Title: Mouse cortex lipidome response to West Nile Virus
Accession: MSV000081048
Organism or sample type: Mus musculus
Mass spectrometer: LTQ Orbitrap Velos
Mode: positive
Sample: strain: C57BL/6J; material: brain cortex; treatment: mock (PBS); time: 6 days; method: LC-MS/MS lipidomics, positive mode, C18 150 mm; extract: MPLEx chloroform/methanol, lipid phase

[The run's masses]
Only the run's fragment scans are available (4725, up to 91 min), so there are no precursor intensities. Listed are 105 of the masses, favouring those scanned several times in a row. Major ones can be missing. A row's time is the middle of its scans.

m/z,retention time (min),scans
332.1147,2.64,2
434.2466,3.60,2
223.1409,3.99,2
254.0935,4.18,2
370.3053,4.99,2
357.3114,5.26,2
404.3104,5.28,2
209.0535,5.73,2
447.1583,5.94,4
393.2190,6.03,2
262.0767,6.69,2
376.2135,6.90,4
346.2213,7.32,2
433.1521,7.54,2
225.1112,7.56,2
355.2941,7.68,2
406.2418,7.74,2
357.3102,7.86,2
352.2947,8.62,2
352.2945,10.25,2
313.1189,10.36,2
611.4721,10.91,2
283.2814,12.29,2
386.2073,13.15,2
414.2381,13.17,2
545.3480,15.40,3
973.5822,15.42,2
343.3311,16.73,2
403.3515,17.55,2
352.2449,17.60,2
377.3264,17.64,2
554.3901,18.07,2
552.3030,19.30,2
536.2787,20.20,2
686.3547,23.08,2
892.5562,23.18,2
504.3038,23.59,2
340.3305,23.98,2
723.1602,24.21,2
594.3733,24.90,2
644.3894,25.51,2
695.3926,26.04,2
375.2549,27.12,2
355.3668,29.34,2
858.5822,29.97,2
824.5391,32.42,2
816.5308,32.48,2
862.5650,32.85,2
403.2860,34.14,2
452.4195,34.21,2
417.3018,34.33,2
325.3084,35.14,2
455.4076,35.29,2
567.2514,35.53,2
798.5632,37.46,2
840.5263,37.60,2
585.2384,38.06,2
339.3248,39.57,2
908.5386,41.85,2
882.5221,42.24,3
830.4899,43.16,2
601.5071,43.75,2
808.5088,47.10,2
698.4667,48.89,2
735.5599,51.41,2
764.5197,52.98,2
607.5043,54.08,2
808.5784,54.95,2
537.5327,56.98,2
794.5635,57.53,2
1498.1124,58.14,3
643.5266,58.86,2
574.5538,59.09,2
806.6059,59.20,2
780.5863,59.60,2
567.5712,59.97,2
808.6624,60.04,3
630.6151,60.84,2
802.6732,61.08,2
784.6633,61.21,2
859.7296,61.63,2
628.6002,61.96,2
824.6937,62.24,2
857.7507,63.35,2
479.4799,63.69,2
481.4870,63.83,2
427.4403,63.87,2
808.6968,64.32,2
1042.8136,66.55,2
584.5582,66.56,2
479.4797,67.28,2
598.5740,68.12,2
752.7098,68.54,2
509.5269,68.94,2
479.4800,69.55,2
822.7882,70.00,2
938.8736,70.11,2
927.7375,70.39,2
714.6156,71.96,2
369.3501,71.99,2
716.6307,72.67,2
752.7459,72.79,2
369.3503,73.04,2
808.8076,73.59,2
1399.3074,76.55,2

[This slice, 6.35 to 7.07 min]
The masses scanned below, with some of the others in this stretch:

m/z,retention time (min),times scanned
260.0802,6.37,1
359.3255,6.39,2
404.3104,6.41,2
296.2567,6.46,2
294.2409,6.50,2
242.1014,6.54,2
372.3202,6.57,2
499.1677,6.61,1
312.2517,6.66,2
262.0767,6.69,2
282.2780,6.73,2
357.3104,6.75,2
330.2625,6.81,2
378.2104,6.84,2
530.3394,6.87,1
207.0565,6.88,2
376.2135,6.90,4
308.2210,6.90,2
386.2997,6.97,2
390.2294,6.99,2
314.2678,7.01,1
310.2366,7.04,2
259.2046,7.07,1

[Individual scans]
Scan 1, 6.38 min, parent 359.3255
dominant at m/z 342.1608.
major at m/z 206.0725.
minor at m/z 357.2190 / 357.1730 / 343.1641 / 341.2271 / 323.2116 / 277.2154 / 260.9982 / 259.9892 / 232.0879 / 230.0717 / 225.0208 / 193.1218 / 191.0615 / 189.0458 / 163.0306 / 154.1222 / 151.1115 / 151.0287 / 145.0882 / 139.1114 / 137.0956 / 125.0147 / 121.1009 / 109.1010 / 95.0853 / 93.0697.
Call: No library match. Formula: undetermined. Fragments with one fitting formula: 154.1222 C9H16NO+, 151.1115 C10H15O+, 139.1114 C9H15O+, 121.1009 C9H13+, 109.1010 C8H13+, 95.0853 C7H11+, 93.0697 C7H9+.

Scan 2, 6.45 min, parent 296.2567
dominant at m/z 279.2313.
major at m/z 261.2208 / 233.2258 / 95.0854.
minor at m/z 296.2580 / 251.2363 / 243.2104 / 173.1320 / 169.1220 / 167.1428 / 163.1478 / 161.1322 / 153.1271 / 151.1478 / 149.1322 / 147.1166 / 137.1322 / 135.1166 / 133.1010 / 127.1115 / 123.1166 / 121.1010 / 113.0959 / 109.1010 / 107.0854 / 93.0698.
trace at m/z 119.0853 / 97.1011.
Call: Ion formula C18H34NO2+; adduct and structure open. Estimated probability 1.00.
Fragment ions: 93.0698 C7H9+ | 95.0854 C7H11+ | 97.1011 C7H13+ | 107.0854 C8H11+ | 109.1010 C8H13+ | 113.0959 C7H13O+ | 119.0853 C9H11+ | 121.1010 C9H13+ | 123.1166 C9H15+ | 127.1115 C8H15O+ | 133.1010 C10H13+ | 135.1166 C10H15+ | 137.1322 C10H17+ | 147.1166 C11H15+ | 149.1322 C11H17+ | 151.1478 C11H19+ | 153.1271 C10H17O+ | 161.1322 C12H17+ | 163.1478 C12H19+ | 167.1428 C11H19O+ | 169.1220 C10H17O2+ | 233.2258 C17H29+ (loss of CH5NO2) | 243.2104 C18H27+ (loss of 2 H2O + NH3) | 251.2363 C17H31O+ (loss of CH3NO) | 261.2208 C18H29O+ (loss of H2O + NH3) | 279.2313 C18H31O2+ (loss of NH3) | 296.2580 C18H34NO2+ precursor

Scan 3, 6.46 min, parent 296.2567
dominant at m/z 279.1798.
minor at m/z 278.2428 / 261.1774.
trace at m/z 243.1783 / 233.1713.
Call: Tentative composition C18H34NO2+. This ion alone may not settle the call. Much of the strong signal is not assigned to this ion.

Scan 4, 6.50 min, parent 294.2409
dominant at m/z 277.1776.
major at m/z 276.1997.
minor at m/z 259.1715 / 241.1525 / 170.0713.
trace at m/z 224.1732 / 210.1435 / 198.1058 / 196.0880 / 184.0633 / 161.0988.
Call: Tentative composition C18H32NO2+. This scan alone may not settle the call. Much of the strong signal is not assigned to this ion.

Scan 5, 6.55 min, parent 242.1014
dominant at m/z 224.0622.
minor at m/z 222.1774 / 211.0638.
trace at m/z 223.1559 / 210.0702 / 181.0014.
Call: Tentative composition C11H16NO5+. This scan alone may not settle the call. Much of the strong signal is not assigned to this ion.

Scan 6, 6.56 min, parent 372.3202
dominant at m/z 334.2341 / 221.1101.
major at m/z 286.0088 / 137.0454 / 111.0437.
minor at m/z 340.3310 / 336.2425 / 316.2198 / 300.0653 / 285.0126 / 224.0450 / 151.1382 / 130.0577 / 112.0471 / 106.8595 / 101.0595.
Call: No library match. Formula: undetermined. Fragments with one fitting formula: 137.0454 C5H5N4O+, 111.0437 C6H7O2+, 101.0595 C5H9O2+.

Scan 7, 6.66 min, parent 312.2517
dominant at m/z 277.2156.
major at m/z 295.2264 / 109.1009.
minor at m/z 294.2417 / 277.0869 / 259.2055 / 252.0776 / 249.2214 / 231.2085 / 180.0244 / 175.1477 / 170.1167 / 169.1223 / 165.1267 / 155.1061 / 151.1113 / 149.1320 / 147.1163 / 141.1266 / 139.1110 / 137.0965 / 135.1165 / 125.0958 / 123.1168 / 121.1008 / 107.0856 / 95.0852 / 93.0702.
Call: Ion formula C18H34NO3+; adduct and structure open. Estimated probability 1.00.
Fragment ions: 93.0702 C7H9+ | 95.0852 C7H11+ | 107.0856 C8H11+ | 109.1009 C8H13+ | 121.1008 C9H13+ | 123.1168 C9H15+ | 125.0958 C8H13O+ | 135.1165 C10H15+ | 137.0965 C9H13O+ | 139.1110 C9H15O+ | 141.1266 C9H17O+ | 147.1163 C11H15+ | 149.1320 C11H17+ | 151.1113 C10H15O+ | 155.1061 C9H15O2+ | 165.1267 C11H17O+ | 169.1223 C10H17O2+ | 170.1167 C9H16NO2+ | 249.2214 C17H29O+ (loss of CH5NO2) | 259.2055 C18H27O+ (loss of 2 H2O + NH3) | 277.2156 C18H29O2+ (loss of H2O + NH3) | 294.2417 C18H32NO2+ (loss of H2O) | 295.2264 C18H31O3+ (loss of NH3)

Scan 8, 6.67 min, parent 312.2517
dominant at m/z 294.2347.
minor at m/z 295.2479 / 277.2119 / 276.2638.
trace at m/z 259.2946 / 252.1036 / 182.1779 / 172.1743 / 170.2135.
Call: Ion formula C18H34NO3+; adduct and structure open. This scan alone may not settle the call. Much of the strong signal is not assigned to this ion.

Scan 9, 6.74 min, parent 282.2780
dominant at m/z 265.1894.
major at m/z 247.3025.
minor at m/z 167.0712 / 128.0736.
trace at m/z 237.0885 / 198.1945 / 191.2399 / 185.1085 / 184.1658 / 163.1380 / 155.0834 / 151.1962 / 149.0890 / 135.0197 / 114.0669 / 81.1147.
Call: Tentative composition C18H36NO+. Much of the strong signal is not assigned to this ion.

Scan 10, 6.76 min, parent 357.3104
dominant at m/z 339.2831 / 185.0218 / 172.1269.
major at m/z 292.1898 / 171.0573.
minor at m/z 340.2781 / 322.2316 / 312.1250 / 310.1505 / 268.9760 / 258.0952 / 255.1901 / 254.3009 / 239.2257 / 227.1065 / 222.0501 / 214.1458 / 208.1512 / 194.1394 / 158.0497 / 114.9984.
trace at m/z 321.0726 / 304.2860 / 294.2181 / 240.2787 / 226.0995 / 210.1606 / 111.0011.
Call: Tentative composition C20H41N2O3+. This scan alone may not settle the call. Much of the strong signal is not assigned to this ion.

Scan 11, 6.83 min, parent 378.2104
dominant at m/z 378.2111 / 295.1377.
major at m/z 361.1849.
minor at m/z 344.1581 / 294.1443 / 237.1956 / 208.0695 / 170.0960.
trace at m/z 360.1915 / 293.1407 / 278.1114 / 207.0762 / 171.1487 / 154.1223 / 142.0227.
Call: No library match. Formula candidates: C16H29N5NaO4+, score 0.12. Precursor loses NH3 to 361.1849. Fragments with one fitting formula: 171.1487 C9H19N2O+, 170.0960 C12H12N+.

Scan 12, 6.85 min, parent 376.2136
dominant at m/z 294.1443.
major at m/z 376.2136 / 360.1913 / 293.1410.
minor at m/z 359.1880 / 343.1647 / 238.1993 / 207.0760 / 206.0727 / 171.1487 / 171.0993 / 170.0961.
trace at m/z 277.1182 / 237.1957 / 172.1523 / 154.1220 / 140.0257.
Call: Tentative composition C21H31ClN3O+. This scan alone may not settle the call. Much of the strong signal is not assigned to this ion.

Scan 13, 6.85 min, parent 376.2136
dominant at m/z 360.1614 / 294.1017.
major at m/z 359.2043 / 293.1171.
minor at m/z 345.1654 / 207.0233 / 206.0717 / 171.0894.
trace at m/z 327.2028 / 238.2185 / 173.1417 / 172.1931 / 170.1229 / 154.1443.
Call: Tentative composition C21H31ClN3O+. This scan alone may not settle the call. Much of the strong signal is not assigned to this ion.

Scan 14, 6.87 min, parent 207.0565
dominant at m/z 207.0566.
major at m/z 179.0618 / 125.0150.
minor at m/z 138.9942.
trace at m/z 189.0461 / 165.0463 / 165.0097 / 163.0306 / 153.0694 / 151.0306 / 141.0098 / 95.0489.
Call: Ion formula C12H12ClO+; adduct and structure open. Estimated probability 0.99.
Chance of each structure: 2-(2-chlorophenyl)-2-hydroxycyclohexan-1-one, O=C1CCCCC1(O)c1ccccc1Cl as [M+H-H2O]+ (0.22) | 2-(4-chlorophenyl)cyclohex-2-en-1-one, O=C1CCCC=C1c1ccc(Cl)cc1 as [M+H]+ (0.04) | 2-[(2-chlorophenyl)methylidene]cyclopentan-1-one, O=C1CCCC1=Cc1ccccc1Cl as [M+H]+ (0.04) | something else (0.70)
Fragment ions: 125.0150 C7H6Cl+ (loss of C5H6O) | 138.9942 C7H4ClO+ (loss of C5H8) | 141.0098 C7H6ClO+ (loss of C5H6) | 151.0306 C9H8Cl+ (loss of C3H4O) | 163.0306 C10H8Cl+ (loss of C2H4O) | 165.0097 C9H6ClO+ (loss of C3H6) | 179.0618 C11H12Cl+ (loss of CO) | 189.0461 C12H10Cl+ (loss of H2O) | 207.0566 C12H12ClO+ precursor

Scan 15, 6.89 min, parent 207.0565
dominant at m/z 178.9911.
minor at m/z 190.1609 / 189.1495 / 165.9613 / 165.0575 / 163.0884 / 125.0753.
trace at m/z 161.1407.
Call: Ion formula C12H12ClO+; adduct and structure open. This scan alone may not settle the call. Much of the strong signal is not assigned to this ion.

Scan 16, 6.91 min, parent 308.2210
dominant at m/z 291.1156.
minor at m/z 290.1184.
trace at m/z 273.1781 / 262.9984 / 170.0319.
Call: Ion formula C18H30NO3+; adduct and structure open. This scan alone may not settle the call. Much of the strong signal is not assigned to this ion.

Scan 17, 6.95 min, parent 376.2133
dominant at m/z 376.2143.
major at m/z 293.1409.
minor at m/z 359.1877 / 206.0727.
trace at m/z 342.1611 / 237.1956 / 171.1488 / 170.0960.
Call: Likely formula C21H30ClN3O ([M+H]+, ion C21H31ClN3O+). Estimated probability 0.78.
Fragment ions: 170.0960 C12H12N+ | 171.1488 C9H19N2O+ | 206.0727 C12H13ClN+ | 237.1956 C14H25N2O+ | 293.1409 C16H22ClN2O+ (loss of C5H9N) | 359.1877 C21H28ClN2O+ (loss of NH3) | 376.2143 C21H31ClN3O+ precursor

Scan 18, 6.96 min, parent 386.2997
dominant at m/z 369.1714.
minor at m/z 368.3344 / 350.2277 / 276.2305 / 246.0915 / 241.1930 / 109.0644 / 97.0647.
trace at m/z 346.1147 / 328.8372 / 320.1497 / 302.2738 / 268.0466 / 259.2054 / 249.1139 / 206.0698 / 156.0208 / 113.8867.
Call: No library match. Formula: undetermined. Fragments with one fitting formula: 109.0644 C7H9O+, 97.0647 C6H9O+.

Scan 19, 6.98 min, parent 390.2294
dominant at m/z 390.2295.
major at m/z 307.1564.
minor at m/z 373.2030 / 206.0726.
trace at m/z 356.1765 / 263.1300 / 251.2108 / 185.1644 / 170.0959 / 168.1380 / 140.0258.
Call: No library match. Formula candidates: C22H33ClN3O+, score 0.57. If right, neutral C22H32ClN3O, [M+H]+. Assuming C22H33ClN3O+: peaks explained: 373.2030 C22H30ClN2O+, 307.1564 C17H24ClN2O+, 263.1300 C15H20ClN2+, 251.2108 C15H27N2O+, 206.0726 C12H13ClN+, 185.1644 C10H21N2O+, 170.0959 C12H12N+. Precursor loses NH3 to 373.2030.

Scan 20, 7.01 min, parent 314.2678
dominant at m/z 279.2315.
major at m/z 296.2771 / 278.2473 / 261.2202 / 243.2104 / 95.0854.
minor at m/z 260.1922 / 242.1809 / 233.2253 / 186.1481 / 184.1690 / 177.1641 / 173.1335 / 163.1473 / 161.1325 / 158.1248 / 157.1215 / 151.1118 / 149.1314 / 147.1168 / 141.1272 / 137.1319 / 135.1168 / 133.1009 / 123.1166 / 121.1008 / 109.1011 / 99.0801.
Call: Ion formula C18H36NO3+; adduct and structure open. Estimated probability 1.00.
Fragment ions: 95.0854 C7H11+ | 99.0801 C6H11O+ | 109.1011 C8H13+ | 121.1008 C9H13+ | 123.1166 C9H15+ | 133.1009 C10H13+ | 135.1168 C10H15+ | 137.1319 C10H17+ | 141.1272 C9H17O+ | 147.1168 C11H15+ | 149.1314 C11H17+ | 151.1118 C10H15O+ | 157.1215 C9H17O2+ | 161.1325 C12H17+ | 163.1473 C12H19+ | 184.1690 C11H22NO+ | 186.1481 C10H20NO2+ | 233.2253 C17H29+ | 243.2104 C18H27+ | 261.2202 C18H29O+ (loss of 2 H2O + NH3) | 278.2473 C18H32NO+ (loss of 2 H2O) | 279.2315 C18H31O2+ (loss of H2O + NH3)

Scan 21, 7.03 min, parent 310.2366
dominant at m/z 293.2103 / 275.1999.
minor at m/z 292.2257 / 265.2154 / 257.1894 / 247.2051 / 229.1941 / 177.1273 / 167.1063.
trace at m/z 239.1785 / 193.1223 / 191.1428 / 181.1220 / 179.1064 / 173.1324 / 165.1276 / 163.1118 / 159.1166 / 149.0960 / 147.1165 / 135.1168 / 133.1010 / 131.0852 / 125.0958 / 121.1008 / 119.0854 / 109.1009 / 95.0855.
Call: Ion formula C18H32NO3+; adduct and structure open. Estimated probability 0.99.
Fragment ions: 109.1009 C8H13+ | 135.1168 C10H15+ | 167.1063 C10H15O2+ | 177.1273 C12H17O+ | 229.1941 C17H25+ | 247.2051 C17H27O+ (loss of CH5NO2) | 257.1894 C18H25O+ (loss of 2 H2O + NH3) | 265.2154 C17H29O2+ (loss of CH3NO) | 275.1999 C18H27O2+ (loss of H2O + NH3) | 292.2257 C18H30NO2+ (loss of H2O) | 293.2103 C18H29O3+ (loss of NH3)

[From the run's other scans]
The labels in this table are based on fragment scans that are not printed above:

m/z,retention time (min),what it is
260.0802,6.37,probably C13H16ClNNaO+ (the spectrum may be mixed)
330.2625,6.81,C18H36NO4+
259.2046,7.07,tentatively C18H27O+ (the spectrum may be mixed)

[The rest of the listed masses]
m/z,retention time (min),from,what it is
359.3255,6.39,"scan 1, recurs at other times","not assigned (perhaps background, or a peak's tail)"
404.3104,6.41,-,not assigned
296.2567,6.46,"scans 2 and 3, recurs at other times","C18H34NO2+ (perhaps background, or a peak's tail)"
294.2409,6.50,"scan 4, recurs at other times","tentatively C18H32NO2+ (the spectrum may be mixed) (perhaps background, or a peak's tail)"
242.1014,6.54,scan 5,tentatively C11H16NO5+ (the spectrum may be mixed)
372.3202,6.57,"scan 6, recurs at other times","not assigned (perhaps background, or a peak's tail)"
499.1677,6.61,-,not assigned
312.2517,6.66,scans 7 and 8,C18H34NO3+
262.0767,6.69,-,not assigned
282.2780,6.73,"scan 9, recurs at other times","tentatively C18H36NO+ (the spectrum may be mixed) (perhaps background, or a peak's tail)"
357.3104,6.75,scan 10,tentatively C20H41N2O3+ (the spectrum may be mixed)
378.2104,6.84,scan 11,not assigned
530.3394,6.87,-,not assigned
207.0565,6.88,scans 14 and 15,C12H12ClO+
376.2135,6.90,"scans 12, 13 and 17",probably C21H30ClN3O [M+H]+
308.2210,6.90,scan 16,probably C18H30NO3+ (the spectrum may be mixed)
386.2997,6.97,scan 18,not assigned
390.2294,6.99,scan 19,not assigned
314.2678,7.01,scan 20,C18H36NO3+
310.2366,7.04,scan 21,C18H32NO3+